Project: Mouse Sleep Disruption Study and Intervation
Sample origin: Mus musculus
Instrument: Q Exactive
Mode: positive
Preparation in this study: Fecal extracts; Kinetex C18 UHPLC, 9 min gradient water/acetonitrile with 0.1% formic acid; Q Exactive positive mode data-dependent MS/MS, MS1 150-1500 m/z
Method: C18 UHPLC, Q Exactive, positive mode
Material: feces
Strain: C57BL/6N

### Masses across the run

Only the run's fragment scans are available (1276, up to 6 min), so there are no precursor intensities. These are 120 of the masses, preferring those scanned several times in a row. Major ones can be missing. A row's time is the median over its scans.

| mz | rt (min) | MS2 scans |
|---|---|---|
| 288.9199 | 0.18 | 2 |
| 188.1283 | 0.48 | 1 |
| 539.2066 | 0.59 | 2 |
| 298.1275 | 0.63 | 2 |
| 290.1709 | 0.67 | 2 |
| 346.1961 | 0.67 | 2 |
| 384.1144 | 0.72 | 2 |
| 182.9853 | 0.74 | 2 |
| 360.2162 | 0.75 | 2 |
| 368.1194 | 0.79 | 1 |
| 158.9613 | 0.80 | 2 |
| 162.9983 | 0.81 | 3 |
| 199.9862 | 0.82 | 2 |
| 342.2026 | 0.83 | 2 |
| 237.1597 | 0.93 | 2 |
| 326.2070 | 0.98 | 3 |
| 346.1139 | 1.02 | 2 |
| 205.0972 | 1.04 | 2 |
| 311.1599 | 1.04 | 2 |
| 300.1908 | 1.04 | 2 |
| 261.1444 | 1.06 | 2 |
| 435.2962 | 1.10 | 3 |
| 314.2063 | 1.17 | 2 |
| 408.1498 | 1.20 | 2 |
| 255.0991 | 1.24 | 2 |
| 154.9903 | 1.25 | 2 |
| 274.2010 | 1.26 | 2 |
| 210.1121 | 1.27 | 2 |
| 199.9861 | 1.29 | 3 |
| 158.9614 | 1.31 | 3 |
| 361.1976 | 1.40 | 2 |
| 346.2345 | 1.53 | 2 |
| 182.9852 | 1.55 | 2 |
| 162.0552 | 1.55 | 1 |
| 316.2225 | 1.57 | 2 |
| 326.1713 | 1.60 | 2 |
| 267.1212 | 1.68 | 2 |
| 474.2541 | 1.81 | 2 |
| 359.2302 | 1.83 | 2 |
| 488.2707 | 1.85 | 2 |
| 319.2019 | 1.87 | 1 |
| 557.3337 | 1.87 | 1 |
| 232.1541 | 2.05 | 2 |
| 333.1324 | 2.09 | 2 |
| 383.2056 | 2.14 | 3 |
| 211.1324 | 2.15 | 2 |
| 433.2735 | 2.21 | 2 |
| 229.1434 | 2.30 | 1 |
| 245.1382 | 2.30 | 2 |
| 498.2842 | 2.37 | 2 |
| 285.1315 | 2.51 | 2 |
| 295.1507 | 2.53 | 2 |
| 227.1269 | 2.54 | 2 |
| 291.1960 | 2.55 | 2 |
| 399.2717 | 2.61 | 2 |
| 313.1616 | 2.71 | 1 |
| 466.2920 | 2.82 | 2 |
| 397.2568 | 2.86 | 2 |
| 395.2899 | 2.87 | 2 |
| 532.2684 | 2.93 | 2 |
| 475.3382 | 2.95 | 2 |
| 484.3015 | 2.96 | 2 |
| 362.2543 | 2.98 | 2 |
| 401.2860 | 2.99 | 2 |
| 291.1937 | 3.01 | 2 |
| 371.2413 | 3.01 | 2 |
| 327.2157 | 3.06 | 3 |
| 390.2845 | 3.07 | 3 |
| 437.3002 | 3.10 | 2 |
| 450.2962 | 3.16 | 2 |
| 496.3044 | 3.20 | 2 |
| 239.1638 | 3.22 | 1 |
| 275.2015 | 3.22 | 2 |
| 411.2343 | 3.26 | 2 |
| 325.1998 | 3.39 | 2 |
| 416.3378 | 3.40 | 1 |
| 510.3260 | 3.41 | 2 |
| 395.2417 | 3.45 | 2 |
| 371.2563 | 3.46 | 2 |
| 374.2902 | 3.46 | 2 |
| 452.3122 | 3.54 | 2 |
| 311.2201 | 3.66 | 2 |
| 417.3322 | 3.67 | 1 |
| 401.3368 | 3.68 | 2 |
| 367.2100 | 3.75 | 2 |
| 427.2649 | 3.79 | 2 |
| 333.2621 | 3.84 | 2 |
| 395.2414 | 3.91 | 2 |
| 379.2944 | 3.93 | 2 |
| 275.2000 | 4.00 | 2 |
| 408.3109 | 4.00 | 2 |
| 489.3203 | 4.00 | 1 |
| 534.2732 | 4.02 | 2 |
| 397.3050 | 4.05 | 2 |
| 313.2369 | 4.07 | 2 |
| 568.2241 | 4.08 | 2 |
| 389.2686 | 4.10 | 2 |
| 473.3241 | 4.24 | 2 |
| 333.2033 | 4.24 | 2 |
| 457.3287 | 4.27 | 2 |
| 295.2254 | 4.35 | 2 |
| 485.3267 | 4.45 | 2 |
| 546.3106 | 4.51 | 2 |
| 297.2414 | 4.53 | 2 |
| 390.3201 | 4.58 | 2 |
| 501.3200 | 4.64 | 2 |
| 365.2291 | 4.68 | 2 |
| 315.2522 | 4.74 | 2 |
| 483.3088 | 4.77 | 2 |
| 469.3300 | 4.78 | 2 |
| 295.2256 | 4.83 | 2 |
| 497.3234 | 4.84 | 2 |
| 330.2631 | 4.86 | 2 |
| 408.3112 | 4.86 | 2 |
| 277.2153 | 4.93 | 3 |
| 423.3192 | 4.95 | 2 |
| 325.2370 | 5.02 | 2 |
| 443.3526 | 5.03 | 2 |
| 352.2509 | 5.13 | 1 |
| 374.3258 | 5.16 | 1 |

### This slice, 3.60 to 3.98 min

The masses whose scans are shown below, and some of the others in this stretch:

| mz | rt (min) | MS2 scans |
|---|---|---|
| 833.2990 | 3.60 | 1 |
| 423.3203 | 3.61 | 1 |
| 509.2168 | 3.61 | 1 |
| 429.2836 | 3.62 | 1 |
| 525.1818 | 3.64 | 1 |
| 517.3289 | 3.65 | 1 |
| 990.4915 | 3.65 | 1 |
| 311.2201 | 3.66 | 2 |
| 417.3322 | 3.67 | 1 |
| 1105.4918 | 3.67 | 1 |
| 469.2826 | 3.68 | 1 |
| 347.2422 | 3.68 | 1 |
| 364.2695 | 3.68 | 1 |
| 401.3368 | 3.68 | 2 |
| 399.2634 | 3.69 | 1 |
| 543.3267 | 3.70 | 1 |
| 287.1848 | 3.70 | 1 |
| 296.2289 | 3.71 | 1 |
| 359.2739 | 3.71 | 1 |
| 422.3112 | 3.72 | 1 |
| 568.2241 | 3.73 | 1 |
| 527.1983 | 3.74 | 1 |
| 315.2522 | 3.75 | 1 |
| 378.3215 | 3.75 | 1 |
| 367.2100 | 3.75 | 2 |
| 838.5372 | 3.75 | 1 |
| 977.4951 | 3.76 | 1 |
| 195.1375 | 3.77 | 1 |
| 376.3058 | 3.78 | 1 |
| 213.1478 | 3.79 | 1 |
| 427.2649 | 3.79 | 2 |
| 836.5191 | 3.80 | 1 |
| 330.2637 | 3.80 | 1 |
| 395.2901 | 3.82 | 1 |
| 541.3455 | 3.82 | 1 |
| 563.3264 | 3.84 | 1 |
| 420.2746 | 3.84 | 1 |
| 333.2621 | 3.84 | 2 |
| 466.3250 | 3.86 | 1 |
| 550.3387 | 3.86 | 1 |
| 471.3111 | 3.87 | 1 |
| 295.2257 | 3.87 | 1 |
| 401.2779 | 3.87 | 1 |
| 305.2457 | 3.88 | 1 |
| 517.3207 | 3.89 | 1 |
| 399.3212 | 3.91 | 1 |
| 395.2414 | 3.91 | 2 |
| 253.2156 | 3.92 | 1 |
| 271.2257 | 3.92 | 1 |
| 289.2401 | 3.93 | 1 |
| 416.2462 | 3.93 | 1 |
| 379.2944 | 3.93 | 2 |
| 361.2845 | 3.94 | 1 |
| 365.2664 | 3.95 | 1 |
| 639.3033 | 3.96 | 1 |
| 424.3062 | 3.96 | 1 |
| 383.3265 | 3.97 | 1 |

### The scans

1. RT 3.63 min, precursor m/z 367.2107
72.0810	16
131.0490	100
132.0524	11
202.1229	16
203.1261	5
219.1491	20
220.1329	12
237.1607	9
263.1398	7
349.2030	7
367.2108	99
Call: Tentative composition C18H32NaO6+. This ion alone may not settle the call. (p = 0.62).
Fragment ions:
- 131.0490 = C9H7O+
- 367.2108 = C18H32NaO6+ (precursor)

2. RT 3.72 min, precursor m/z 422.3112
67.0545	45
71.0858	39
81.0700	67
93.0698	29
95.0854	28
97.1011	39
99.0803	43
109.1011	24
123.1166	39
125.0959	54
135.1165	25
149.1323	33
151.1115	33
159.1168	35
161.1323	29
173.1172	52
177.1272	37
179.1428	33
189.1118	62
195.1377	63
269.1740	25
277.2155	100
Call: Probably MG 18:1;O3, C21H40O7, as [M+NH4]+. (p = 0.84).
Fragment ions:
- 67.0545 = C5H7+
- 71.0858 = C5H11+
- 81.0700 = C6H9+
- 93.0698 = C7H9+
- 95.0854 = C7H11+
- 97.1011 = C7H13+
- 99.0803 = C6H11O+
- 109.1011 = C8H13+
- 123.1166 = C9H15+
- 125.0959 = C8H13O+
- 135.1165 = C10H15+
- 149.1323 = C11H17+
- 151.1115 = C10H15O+
- 159.1168 = C12H15+
- 161.1323 = C12H17+
- 173.1172 = C9H17O3+
- 177.1272 = C12H17O+
- 179.1428 = C12H19O+
- 189.1118 = C9H17O4+
- 195.1377 = C12H19O2+
- 277.2155 = C18H29O2+

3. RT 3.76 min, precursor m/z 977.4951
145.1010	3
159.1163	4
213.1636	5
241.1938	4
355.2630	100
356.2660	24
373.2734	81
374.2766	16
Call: The ion is C48H81O16S2+. (p = 1.00).
Fragment ions:
- 213.1636 = C16H21+
Candidates for C24H40O8S [2M+H]+, with the chance of each:
- Cholic acid 3-sulfate, CC(CCC(=O)O)C1CCC2C3C(O)CC4CC(OS(=O)(=O)O)CCC4(C)C3CC(O)C12C: 13%
- none of these: 87%

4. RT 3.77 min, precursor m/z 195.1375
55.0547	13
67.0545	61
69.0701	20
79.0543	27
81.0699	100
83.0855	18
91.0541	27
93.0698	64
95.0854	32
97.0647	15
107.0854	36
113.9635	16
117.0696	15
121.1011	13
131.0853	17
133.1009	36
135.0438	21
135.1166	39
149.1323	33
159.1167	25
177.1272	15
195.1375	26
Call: The ion is C12H19O2+. (p = 1.00).
Fragment ions:
- 55.0547 = C4H7+
- 67.0545 = C5H7+
- 69.0701 = C5H9+
- 79.0543 = C6H7+
- 81.0699 = C6H9+
- 83.0855 = C6H11+
- 91.0541 = C7H7+
- 93.0698 = C7H9+
- 95.0854 = C7H11+
- 97.0647 = C6H9O+
- 107.0854 = C8H11+
- 117.0696 = C9H9+
- 131.0853 = C10H11+
- 133.1009 = C10H13+
- 135.1166 = C10H15+
- 149.1323 = C11H17+
- 159.1167 = C12H15+
- 177.1272 = C12H17O+
- 195.1375 = C12H19O2+ (precursor)

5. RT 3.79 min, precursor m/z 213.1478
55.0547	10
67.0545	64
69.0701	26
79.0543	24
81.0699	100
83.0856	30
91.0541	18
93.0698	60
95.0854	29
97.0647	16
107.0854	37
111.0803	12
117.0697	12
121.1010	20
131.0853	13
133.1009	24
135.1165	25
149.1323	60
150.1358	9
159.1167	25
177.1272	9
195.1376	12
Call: The ion is C12H21O3+. (p = 1.00).
Fragment ions:
- 55.0547 = C4H7+
- 67.0545 = C5H7+
- 69.0701 = C5H9+
- 79.0543 = C6H7+
- 81.0699 = C6H9+
- 83.0856 = C6H11+
- 91.0541 = C7H7+
- 93.0698 = C7H9+
- 95.0854 = C7H11+
- 97.0647 = C6H9O+
- 107.0854 = C8H11+
- 111.0803 = C7H11O+
- 117.0697 = C9H9+
- 131.0853 = C10H11+
- 133.1009 = C10H13+
- 135.1165 = C10H15+
- 149.1323 = C11H17+
- 159.1167 = C12H15+
- 177.1272 = C12H17O+
- 195.1376 = C12H19O2+

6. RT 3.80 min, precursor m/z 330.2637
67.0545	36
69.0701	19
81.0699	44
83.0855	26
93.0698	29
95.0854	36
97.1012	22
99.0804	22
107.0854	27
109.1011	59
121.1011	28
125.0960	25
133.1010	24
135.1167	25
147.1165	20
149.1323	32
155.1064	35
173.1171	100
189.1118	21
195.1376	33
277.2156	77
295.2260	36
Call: Tentatively the lipid FA 18:2;O2 (C18H32O4, [M+NH4]+). (p = 0.51).
Fragment ions:
- 67.0545 = C5H7+
- 69.0701 = C5H9+
- 81.0699 = C6H9+
- 83.0855 = C6H11+
- 93.0698 = C7H9+
- 95.0854 = C7H11+
- 97.1012 = C7H13+
- 99.0804 = C6H11O+
- 107.0854 = C8H11+
- 109.1011 = C8H13+
- 125.0960 = C8H13O+
- 133.1010 = C10H13+
- 135.1167 = C10H15+
- 147.1165 = C11H15+
- 149.1323 = C11H17+
- 155.1064 = C9H15O2+
- 173.1171 = C9H17O3+
- 189.1118 = C9H17O4+
- 277.2156 = C18H29O2+
- 295.2260 = C18H31O3+

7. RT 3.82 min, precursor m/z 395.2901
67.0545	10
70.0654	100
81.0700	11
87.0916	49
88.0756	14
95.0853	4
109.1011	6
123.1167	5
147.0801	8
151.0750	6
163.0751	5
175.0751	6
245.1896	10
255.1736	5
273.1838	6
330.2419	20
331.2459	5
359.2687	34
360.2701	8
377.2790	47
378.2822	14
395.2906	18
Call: C22H39N2O4+; most likely C22H38N2O4 as [M+H]+. No structure assigned. (p = 0.84).
Fragment ions:
- 67.0545 = C5H7+
- 70.0654 = C4H8N+
- 81.0700 = C6H9+
- 87.0916 = C4H11N2+
- 88.0756 = C4H10NO+
- 95.0853 = C7H11+
- 109.1011 = C8H13+
- 123.1167 = C9H15+
- 147.0801 = C10H11O+
- 151.0750 = C9H11O2+
- 163.0751 = C10H11O2+
- 175.0751 = C11H11O2+
- 245.1896 = C17H25O+
- 330.2419 = C21H32NO2+
- 359.2687 = C22H35N2O2+
- 377.2790 = C22H37N2O3+
- 395.2906 = C22H39N2O4+ (precursor)

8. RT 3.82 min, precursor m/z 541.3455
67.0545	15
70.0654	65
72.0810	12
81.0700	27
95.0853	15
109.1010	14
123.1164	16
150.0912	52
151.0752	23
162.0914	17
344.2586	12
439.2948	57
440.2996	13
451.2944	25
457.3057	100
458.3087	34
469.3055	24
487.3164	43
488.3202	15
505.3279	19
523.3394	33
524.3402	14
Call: Precursor loses 2 H2O to 505.3279, 3 H2O to 487.3164. By mass alone: 81.0700 C6H9+, 72.0810 C4H10N+, 70.0654 C4H8N+, 67.0545 C5H7+. Ranked ion formulas (unconfirmed): C28H49N2O8+, score 0.08. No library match.

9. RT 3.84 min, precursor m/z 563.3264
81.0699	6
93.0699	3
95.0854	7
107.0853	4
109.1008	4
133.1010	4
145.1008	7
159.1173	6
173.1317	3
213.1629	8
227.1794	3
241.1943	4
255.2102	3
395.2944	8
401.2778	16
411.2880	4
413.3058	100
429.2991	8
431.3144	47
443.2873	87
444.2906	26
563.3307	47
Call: Precursor loses C6H10O5 to 401.2778. By mass alone: 159.1173 C12H15+, 95.0854 C7H11+, 81.0699 C6H9+. Ranked ion formulas (unconfirmed): C28H53O7P2+, score 0.20. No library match.

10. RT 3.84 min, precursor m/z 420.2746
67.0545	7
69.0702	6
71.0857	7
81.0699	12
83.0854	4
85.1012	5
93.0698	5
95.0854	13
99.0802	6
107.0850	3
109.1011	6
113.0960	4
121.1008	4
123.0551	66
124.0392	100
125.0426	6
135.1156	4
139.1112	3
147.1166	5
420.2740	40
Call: The ion is C24H38NO5+. This scan alone may not settle the call. (p = 0.96).
Fragment ions:
- 67.0545 = C5H7+
- 69.0702 = C5H9+
- 71.0857 = C5H11+
- 81.0699 = C6H9+
- 85.1012 = C6H13+
- 93.0698 = C7H9+
- 95.0854 = C7H11+
- 99.0802 = C6H11O+
- 109.1011 = C8H13+
- 113.0960 = C7H13O+
- 147.1166 = C11H15+
- 420.2740 = C24H38NO5+ (precursor)

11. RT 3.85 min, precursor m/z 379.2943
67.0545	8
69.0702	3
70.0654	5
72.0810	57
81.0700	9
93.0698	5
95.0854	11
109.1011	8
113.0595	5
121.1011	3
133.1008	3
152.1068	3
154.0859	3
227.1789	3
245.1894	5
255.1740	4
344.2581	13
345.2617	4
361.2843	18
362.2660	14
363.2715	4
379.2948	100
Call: C22H39N2O3+; most likely C22H38N2O3 as [M+H]+. No structure assigned. (p = 0.84).
Fragment ions:
- 67.0545 = C5H7+
- 69.0702 = C5H9+
- 70.0654 = C4H8N+
- 72.0810 = C4H10N+
- 81.0700 = C6H9+
- 93.0698 = C7H9+
- 95.0854 = C7H11+
- 109.1011 = C8H13+
- 113.0595 = C6H9O2+
- 133.1008 = C10H13+
- 152.1068 = C9H14NO+
- 154.0859 = C8H12NO2+
- 245.1894 = C17H25O+
- 344.2581 = C22H34NO2+
- 361.2843 = C22H37N2O2+
- 362.2660 = C22H36NO3+
- 379.2948 = C22H39N2O3+ (precursor)

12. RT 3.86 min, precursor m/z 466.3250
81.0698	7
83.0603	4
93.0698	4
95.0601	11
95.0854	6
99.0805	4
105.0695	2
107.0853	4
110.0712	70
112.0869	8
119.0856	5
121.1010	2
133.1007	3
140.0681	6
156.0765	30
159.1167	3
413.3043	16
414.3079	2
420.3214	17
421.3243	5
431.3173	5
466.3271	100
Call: Tentative composition C25H44N3O5+. (p = 0.53).
Fragment ions:
- 81.0698 = C6H9+
- 83.0603 = C4H7N2+
- 93.0698 = C7H9+
- 95.0601 = C5H7N2+
- 95.0854 = C7H11+
- 99.0805 = C6H11O+
- 107.0853 = C8H11+
- 110.0712 = C5H8N3+
- 112.0869 = C5H10N3+
- 119.0856 = C9H11+
- 156.0765 = C6H10N3O2+
- 420.3214 = C24H42N3O3+
- 466.3271 = C25H44N3O5+ (precursor)
Candidates for C25H43N3O5 [M+H]+, with the chance of each:
- O=C(O)CCCCCCCCCCCCCCCCCC(=O)NC(Cc1cnc[nH]1)C(=O)O (in silico): 10%
- none of these: 90%

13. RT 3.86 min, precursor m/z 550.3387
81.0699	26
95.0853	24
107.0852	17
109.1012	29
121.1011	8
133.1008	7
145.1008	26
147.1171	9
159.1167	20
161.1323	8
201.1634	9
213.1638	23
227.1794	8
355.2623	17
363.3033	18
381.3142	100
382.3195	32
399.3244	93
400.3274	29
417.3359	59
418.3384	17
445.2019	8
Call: C27H52NO8S+; most likely C27H48O8S as [M+NH4]+. No structure assigned.

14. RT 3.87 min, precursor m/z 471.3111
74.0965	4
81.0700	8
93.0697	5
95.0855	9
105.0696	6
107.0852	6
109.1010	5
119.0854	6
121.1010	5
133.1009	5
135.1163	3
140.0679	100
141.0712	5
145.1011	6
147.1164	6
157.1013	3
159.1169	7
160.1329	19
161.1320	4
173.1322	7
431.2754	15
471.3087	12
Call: The ion is C29H43O5+. Much of the strong signal is not assigned to this ion.

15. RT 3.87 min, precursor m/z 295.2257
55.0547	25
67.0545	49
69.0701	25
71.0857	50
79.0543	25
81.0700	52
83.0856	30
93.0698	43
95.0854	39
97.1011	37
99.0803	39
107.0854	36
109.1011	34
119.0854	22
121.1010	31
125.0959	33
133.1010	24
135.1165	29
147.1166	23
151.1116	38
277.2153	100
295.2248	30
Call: Comes out with scan 6, and together they fit one molecule, C18H32O4, as [M+NH4]+ there and [M+H-H2O]+ here. So this ion is probably C18H31O3+.
Fragment ions:
- 55.0547 = C4H7+
- 67.0545 = C5H7+
- 69.0701 = C5H9+
- 71.0857 = C5H11+
- 79.0543 = C6H7+
- 81.0700 = C6H9+
- 83.0856 = C6H11+
- 93.0698 = C7H9+
- 95.0854 = C7H11+
- 97.1011 = C7H13+
- 99.0803 = C6H11O+
- 107.0854 = C8H11+
- 109.1011 = C8H13+
- 119.0854 = C9H11+
- 125.0959 = C8H13O+
- 133.1010 = C10H13+
- 135.1165 = C10H15+
- 147.1166 = C11H15+
- 151.1116 = C10H15O+
- 277.2153 = C18H29O2+
- 295.2248 = C18H31O3+ (precursor)

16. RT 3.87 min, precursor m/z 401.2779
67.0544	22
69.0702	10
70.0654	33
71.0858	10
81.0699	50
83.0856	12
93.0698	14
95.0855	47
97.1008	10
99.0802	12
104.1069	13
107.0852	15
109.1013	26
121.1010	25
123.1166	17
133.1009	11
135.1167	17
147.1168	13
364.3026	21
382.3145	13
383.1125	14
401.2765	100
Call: Comes out with scan 11, and the two masses fit one molecule, C22H38N2O3, as [M+H]+ there and [M+Na]+ here. So this ion is probably C22H38N2NaO3+.
Fragment ions:
- 67.0544 = C5H7+
- 69.0702 = C5H9+
- 70.0654 = C4H8N+
- 71.0858 = C5H11+
- 81.0699 = C6H9+
- 83.0856 = C6H11+
- 93.0698 = C7H9+
- 95.0855 = C7H11+
- 97.1008 = C7H13+
- 99.0802 = C6H11O+
- 104.1069 = C5H14NO+
- 107.0852 = C8H11+
- 109.1013 = C8H13+
- 123.1166 = C9H15+
- 133.1009 = C10H13+
- 135.1167 = C10H15+
- 147.1168 = C11H15+
- 401.2765 = C22H38N2NaO3+ (precursor)

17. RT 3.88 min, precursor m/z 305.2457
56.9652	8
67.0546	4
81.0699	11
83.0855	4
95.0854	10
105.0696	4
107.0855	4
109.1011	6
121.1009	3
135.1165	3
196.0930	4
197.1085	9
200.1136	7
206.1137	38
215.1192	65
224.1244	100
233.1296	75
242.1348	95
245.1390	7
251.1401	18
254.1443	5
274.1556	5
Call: C20H33O2+; most likely C20H32O2 as [M+H]+. No structure assigned. Much of the strong signal is not assigned to this ion.

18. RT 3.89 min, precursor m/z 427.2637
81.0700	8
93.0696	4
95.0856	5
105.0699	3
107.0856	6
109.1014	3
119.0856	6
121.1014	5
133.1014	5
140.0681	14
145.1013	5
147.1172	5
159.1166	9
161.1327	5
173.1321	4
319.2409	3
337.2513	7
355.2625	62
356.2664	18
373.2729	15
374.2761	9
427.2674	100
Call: Comes out with scan 2, and together they fit one molecule, C21H40O7, as [M+NH4]+ there and [M+Na]+ here. That would make the ion C21H40NaO7+.

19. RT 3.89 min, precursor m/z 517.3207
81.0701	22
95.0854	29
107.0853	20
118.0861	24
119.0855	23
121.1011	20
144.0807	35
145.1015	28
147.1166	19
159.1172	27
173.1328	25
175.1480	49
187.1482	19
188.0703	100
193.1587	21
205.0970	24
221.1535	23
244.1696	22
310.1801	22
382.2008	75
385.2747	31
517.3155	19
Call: By mass alone: 173.1328 C13H17+, 159.1172 C12H15+, 147.1166 C11H15+, 145.1015 C11H13+, 144.0807 C10H10N+, 119.0855 C9H11+, 118.0861 C5H12NO2+, 95.0854 C7H11+, 81.0701 C6H9+. No confident formula. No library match.

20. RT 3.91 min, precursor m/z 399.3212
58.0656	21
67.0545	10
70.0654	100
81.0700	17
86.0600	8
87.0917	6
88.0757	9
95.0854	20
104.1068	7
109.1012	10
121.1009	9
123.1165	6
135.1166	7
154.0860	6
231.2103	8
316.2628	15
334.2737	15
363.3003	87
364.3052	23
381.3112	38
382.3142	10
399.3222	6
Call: The ion is C22H43N2O4+. (p = 0.99).
Fragment ions:
- 58.0656 = C3H8N+
- 67.0545 = C5H7+
- 70.0654 = C4H8N+
- 81.0700 = C6H9+
- 86.0600 = C4H8NO+
- 87.0917 = C4H11N2+
- 88.0757 = C4H10NO+
- 95.0854 = C7H11+
- 104.1068 = C5H14NO+
- 109.1012 = C8H13+
- 123.1165 = C9H15+
- 135.1166 = C10H15+
- 154.0860 = C8H12NO2+
- 316.2628 = C21H34NO+
- 334.2737 = C21H36NO2+
- 363.3003 = C22H39N2O2+
- 381.3112 = C22H41N2O3+
- 399.3222 = C22H43N2O4+ (precursor)

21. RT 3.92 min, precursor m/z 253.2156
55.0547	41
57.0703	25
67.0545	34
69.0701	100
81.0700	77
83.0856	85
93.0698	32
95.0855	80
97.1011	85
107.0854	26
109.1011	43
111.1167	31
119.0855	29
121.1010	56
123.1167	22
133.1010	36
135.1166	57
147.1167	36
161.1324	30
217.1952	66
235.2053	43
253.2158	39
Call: The ion is C16H29O2+. (p = 1.00). Class: Fatty Acyls.
Fragment ions:
- 55.0547 = C4H7+
- 57.0703 = C4H9+
- 67.0545 = C5H7+
- 69.0701 = C5H9+
- 81.0700 = C6H9+
- 83.0856 = C6H11+
- 93.0698 = C7H9+
- 95.0855 = C7H11+
- 97.1011 = C7H13+
- 107.0854 = C8H11+
- 109.1011 = C8H13+
- 111.1167 = C8H15+
- 119.0855 = C9H11+
- 123.1167 = C9H15+
- 133.1010 = C10H13+
- 135.1166 = C10H15+
- 217.1952 = C16H25+
- 235.2053 = C16H27O+
- 253.2158 = C16H29O2+ (precursor)

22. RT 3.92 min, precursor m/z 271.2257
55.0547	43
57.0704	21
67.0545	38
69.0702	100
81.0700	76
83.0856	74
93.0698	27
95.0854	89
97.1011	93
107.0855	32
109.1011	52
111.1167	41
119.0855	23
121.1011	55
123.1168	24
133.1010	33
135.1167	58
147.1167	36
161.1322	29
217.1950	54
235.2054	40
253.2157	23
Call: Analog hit: 16-hydroxypalmitic acid | O=C(O)CCCCCCCCCCCCCCCO | [M+H]+ | delta -2.0157 | -H2. Ion C16H31O3+, neutral C16H30O3. Reads as two fewer hydrogens (one more ring or double bond). The formula is firmer than the structure.
Fragment ions:
- 55.0547 = C4H7+
- 57.0704 = C4H9+
- 67.0545 = C5H7+
- 69.0702 = C5H9+
- 81.0700 = C6H9+
- 83.0856 = C6H11+
- 93.0698 = C7H9+
- 95.0854 = C7H11+
- 97.1011 = C7H13+
- 107.0855 = C8H11+
- 109.1011 = C8H13+
- 111.1167 = C8H15+
- 119.0855 = C9H11+
- 123.1168 = C9H15+
- 133.1010 = C10H13+
- 135.1167 = C10H15+
- 147.1167 = C11H15+
- 217.1950 = C16H25+
- 235.2054 = C16H27O+
- 253.2157 = C16H29O2+

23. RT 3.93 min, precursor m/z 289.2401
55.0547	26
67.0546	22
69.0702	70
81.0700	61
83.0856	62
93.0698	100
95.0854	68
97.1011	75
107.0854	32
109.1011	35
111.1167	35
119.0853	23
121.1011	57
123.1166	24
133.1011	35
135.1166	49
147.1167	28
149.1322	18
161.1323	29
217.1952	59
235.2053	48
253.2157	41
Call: C16H33O4+; most likely C16H32O4 as [M+H]+. No structure assigned. (p = 1.00).
Fragment ions:
- 55.0547 = C4H7+
- 67.0546 = C5H7+
- 69.0702 = C5H9+
- 81.0700 = C6H9+
- 83.0856 = C6H11+
- 93.0698 = C7H9+
- 95.0854 = C7H11+
- 97.1011 = C7H13+
- 107.0854 = C8H11+
- 109.1011 = C8H13+
- 111.1167 = C8H15+
- 119.0853 = C9H11+
- 123.1166 = C9H15+
- 133.1011 = C10H13+
- 135.1166 = C10H15+
- 147.1167 = C11H15+
- 149.1322 = C11H17+
- 217.1952 = C16H25+
- 235.2053 = C16H27O+
- 253.2157 = C16H29O2+
Candidates for C16H32O4 [M+H]+, with the chance of each:
- 10,16-dihydroxyhexadecanoic acid, O=C(O)CCCCCCCCC(O)CCCCCCO: 13%
- 9,16-dihydroxy-palmitic acid, O=C(O)CCCCCCCC(O)CCCCCCCO: 5%
- 11,16-dihydroxyhexadecanoic acid, O=C(O)CCCCCCCCCC(O)CCCCCO: 3%
- none of these: 79%

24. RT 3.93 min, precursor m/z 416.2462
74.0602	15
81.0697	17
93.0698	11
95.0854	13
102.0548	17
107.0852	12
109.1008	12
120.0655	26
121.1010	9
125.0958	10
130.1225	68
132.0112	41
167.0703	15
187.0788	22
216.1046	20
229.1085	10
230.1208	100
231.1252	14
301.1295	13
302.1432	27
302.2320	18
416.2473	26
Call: Tentative composition C21H38NO5S+. This scan alone may not settle the call. (p = 0.63).
Fragment ions:
- 74.0602 = C3H8NO+
- 81.0697 = C6H9+
- 93.0698 = C7H9+
- 95.0854 = C7H11+
- 102.0548 = C4H8NO2+
- 107.0852 = C8H11+
- 109.1008 = C8H13+
- 120.0655 = C4H10NO3+
- 125.0958 = C8H13O+
- 130.1225 = C7H16NO+
- 132.0112 = C4H6NO2S+
- 167.0703 = C9H11O3+
- 187.0788 = C9H15O2S+
- 216.1046 = C10H18NO2S+
- 229.1085 = C11H17O5+
- 230.1208 = C11H20NO2S+
- 302.1432 = C14H24NO4S+
- 302.2320 = C16H32NO4+
- 416.2473 = C21H38NO5S+ (precursor)

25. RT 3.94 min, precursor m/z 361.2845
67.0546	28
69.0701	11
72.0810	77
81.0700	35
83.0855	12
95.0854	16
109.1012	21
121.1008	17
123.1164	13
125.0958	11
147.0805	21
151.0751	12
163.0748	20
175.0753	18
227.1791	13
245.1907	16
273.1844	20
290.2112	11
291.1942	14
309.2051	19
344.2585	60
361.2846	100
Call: Appears at about the same time as scan 11, and together they fit one molecule, C22H38N2O3, as [M+H]+ there and [M+H-H2O]+ here. So this ion is probably C22H37N2O2+.
Fragment ions:
- 67.0546 = C5H7+
- 69.0701 = C5H9+
- 72.0810 = C4H10N+
- 81.0700 = C6H9+
- 83.0855 = C6H11+
- 95.0854 = C7H11+
- 109.1012 = C8H13+
- 123.1164 = C9H15+
- 125.0958 = C8H13O+
- 147.0805 = C10H11O+
- 151.0751 = C9H11O2+
- 163.0748 = C10H11O2+
- 175.0753 = C11H11O2+
- 227.1791 = C17H23+
- 245.1907 = C17H25O+
- 273.1844 = C18H25O2+
- 290.2112 = C18H28NO2+
- 344.2585 = C22H34NO2+
- 361.2846 = C22H37N2O2+ (precursor)

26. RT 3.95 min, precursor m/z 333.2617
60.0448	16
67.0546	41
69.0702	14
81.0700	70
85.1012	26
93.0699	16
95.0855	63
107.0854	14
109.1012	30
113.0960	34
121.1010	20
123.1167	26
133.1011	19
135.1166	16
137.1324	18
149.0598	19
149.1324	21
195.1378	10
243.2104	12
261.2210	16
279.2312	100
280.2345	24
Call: C18H37O5+; most likely C18H36O5 as [M+H]+. No structure assigned. (p = 0.97).
Fragment ions:
- 67.0546 = C5H7+
- 69.0702 = C5H9+
- 81.0700 = C6H9+
- 85.1012 = C6H13+
- 93.0699 = C7H9+
- 95.0855 = C7H11+
- 107.0854 = C8H11+
- 109.1012 = C8H13+
- 113.0960 = C7H13O+
- 123.1167 = C9H15+
- 133.1011 = C10H13+
- 135.1166 = C10H15+
- 137.1324 = C10H17+
- 149.1324 = C11H17+
- 243.2104 = C18H27+
- 261.2210 = C18H29O+
- 279.2312 = C18H31O2+
Candidates for C18H36O5 [M+H]+, with the chance of each:
- CCCCCC(O)C(O)CC(O)CCCCCCCCC(=O)O (in silico): 5%
- 9,10,13-trihydroxystearic acid, CCCCCC(O)CCC(O)C(O)CCCCCCCC(=O)O: 4%
- 9,12,13-trihydroxyoctadecanoic acid, CCCCCC(O)C(O)CCC(O)CCCCCCCC(=O)O (in silico): 3%
- none of these: 88%

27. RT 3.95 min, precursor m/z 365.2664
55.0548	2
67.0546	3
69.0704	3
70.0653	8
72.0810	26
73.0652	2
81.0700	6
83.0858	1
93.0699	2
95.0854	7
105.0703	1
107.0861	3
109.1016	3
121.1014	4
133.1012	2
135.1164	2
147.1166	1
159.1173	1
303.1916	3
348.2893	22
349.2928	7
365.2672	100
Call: By mass alone: 133.1012 C10H13+, 109.1016 C8H13+, 107.0861 C8H11+, 95.0854 C7H11+, 93.0699 C7H9+, 83.0858 C6H11+, 81.0700 C6H9+, 72.0810 C4H10N+, 70.0653 C4H8N+, 69.0704 C5H9+, 67.0546 C5H7+, 55.0548 C4H7+. No confident formula. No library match.

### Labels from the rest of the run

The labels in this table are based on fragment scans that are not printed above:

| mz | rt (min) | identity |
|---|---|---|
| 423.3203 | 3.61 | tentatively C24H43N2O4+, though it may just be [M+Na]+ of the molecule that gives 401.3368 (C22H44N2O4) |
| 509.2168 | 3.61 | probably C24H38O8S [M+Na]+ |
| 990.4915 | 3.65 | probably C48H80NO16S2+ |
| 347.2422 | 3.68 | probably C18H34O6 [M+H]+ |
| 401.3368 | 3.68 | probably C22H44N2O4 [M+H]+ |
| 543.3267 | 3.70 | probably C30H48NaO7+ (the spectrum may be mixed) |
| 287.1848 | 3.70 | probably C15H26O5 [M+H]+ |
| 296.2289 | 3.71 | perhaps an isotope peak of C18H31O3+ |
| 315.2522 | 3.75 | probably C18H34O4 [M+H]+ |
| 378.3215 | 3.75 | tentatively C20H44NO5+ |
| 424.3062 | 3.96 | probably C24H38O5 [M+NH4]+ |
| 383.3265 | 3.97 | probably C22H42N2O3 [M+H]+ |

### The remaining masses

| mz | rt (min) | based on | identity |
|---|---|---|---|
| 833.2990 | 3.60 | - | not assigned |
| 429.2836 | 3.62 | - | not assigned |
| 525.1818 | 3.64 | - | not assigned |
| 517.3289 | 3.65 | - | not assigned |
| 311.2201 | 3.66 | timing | probably [M+H-2H2O]+ of the molecule that gives 347.2422 (C18H34O6) |
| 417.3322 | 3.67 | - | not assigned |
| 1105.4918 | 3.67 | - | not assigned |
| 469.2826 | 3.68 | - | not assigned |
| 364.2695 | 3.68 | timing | probably [M+NH4]+ of the molecule that gives 347.2422 (C18H34O6) |
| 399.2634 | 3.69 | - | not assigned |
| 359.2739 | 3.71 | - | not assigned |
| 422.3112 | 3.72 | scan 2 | likely MG 18:1;O3, C21H40O7 [M+NH4]+ |
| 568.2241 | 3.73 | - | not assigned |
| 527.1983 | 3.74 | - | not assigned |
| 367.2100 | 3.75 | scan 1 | tentatively C18H32NaO6+ |
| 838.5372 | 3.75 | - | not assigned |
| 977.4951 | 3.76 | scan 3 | C48H81O16S2+ |
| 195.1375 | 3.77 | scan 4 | C12H19O2+ |
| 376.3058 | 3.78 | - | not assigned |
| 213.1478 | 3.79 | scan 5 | C12H21O3+ |
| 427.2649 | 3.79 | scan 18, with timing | probably [M+Na]+ of the molecule that gives 422.3112 (likely MG 18:1;O3) |
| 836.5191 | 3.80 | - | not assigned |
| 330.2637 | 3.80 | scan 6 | tentatively FA 18:2;O2, C18H32O4 [M+NH4]+ |
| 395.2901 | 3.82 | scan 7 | probably C22H38N2O4 [M+H]+ |
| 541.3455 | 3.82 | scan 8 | not assigned |
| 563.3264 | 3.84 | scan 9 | not assigned |
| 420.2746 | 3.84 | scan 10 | probably C24H38NO5+ |
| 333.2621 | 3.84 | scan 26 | probably C18H36O5 [M+H]+ |
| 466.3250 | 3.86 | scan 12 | tentatively C25H44N3O5+ |
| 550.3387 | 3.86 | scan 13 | probably C27H48O8S [M+NH4]+ |
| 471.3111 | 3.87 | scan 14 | probably C29H43O5+ (the spectrum may be mixed) |
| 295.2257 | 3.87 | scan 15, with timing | probably [M+H-H2O]+ of the molecule that gives 330.2637 (tentatively FA 18:2;O2) |
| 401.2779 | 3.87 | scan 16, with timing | probably [M+Na]+ of the molecule that gives 379.2944 (C22H38N2O3) |
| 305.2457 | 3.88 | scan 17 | probably C20H32O2 [M+H]+ (the spectrum may be mixed) |
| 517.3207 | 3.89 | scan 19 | not assigned |
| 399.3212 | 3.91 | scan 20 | C22H43N2O4+ |
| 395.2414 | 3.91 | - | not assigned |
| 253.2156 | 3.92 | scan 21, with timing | probably [M+H-H2O]+ of the molecule that gives 271.2257 (C16H30O3) |
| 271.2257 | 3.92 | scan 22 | probably C16H30O3 [M+H]+ |
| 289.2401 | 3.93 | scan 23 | probably C16H32O4 [M+H]+ |
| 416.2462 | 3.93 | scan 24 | tentatively C21H38NO5S+ |
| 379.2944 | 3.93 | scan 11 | probably C22H38N2O3 [M+H]+ |
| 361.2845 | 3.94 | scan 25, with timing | probably [M+H-H2O]+ of the molecule that gives 379.2944 (C22H38N2O3) |
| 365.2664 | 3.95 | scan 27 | not assigned |
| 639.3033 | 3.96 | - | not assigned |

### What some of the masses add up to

- At 3.68 min, 3 masses probably come from one molecule, C18H34O6: 347.2422 [M+H]+, 364.2695 [M+NH4]+ and 311.2201 [M+H-2H2O]+.
- At 3.72 min, 2 masses probably come from one molecule, likely MG 18:1;O3 (C21H40O7): 422.3112 [M+NH4]+ and 427.2649 [M+Na]+.
- At 3.80 min, 2 masses probably come from one molecule, tentatively FA 18:2;O2 (C18H32O4): 330.2637 [M+NH4]+ and 295.2257 [M+H-H2O]+.
- At 3.92 min, 2 masses probably come from one molecule, C16H30O3: 271.2257 [M+H]+ and 253.2156 [M+H-H2O]+.
- At 3.93 min, 3 masses probably come from one molecule, C22H38N2O3: 379.2944 [M+H]+, 401.2779 [M+Na]+ and 361.2845 [M+H-H2O]+.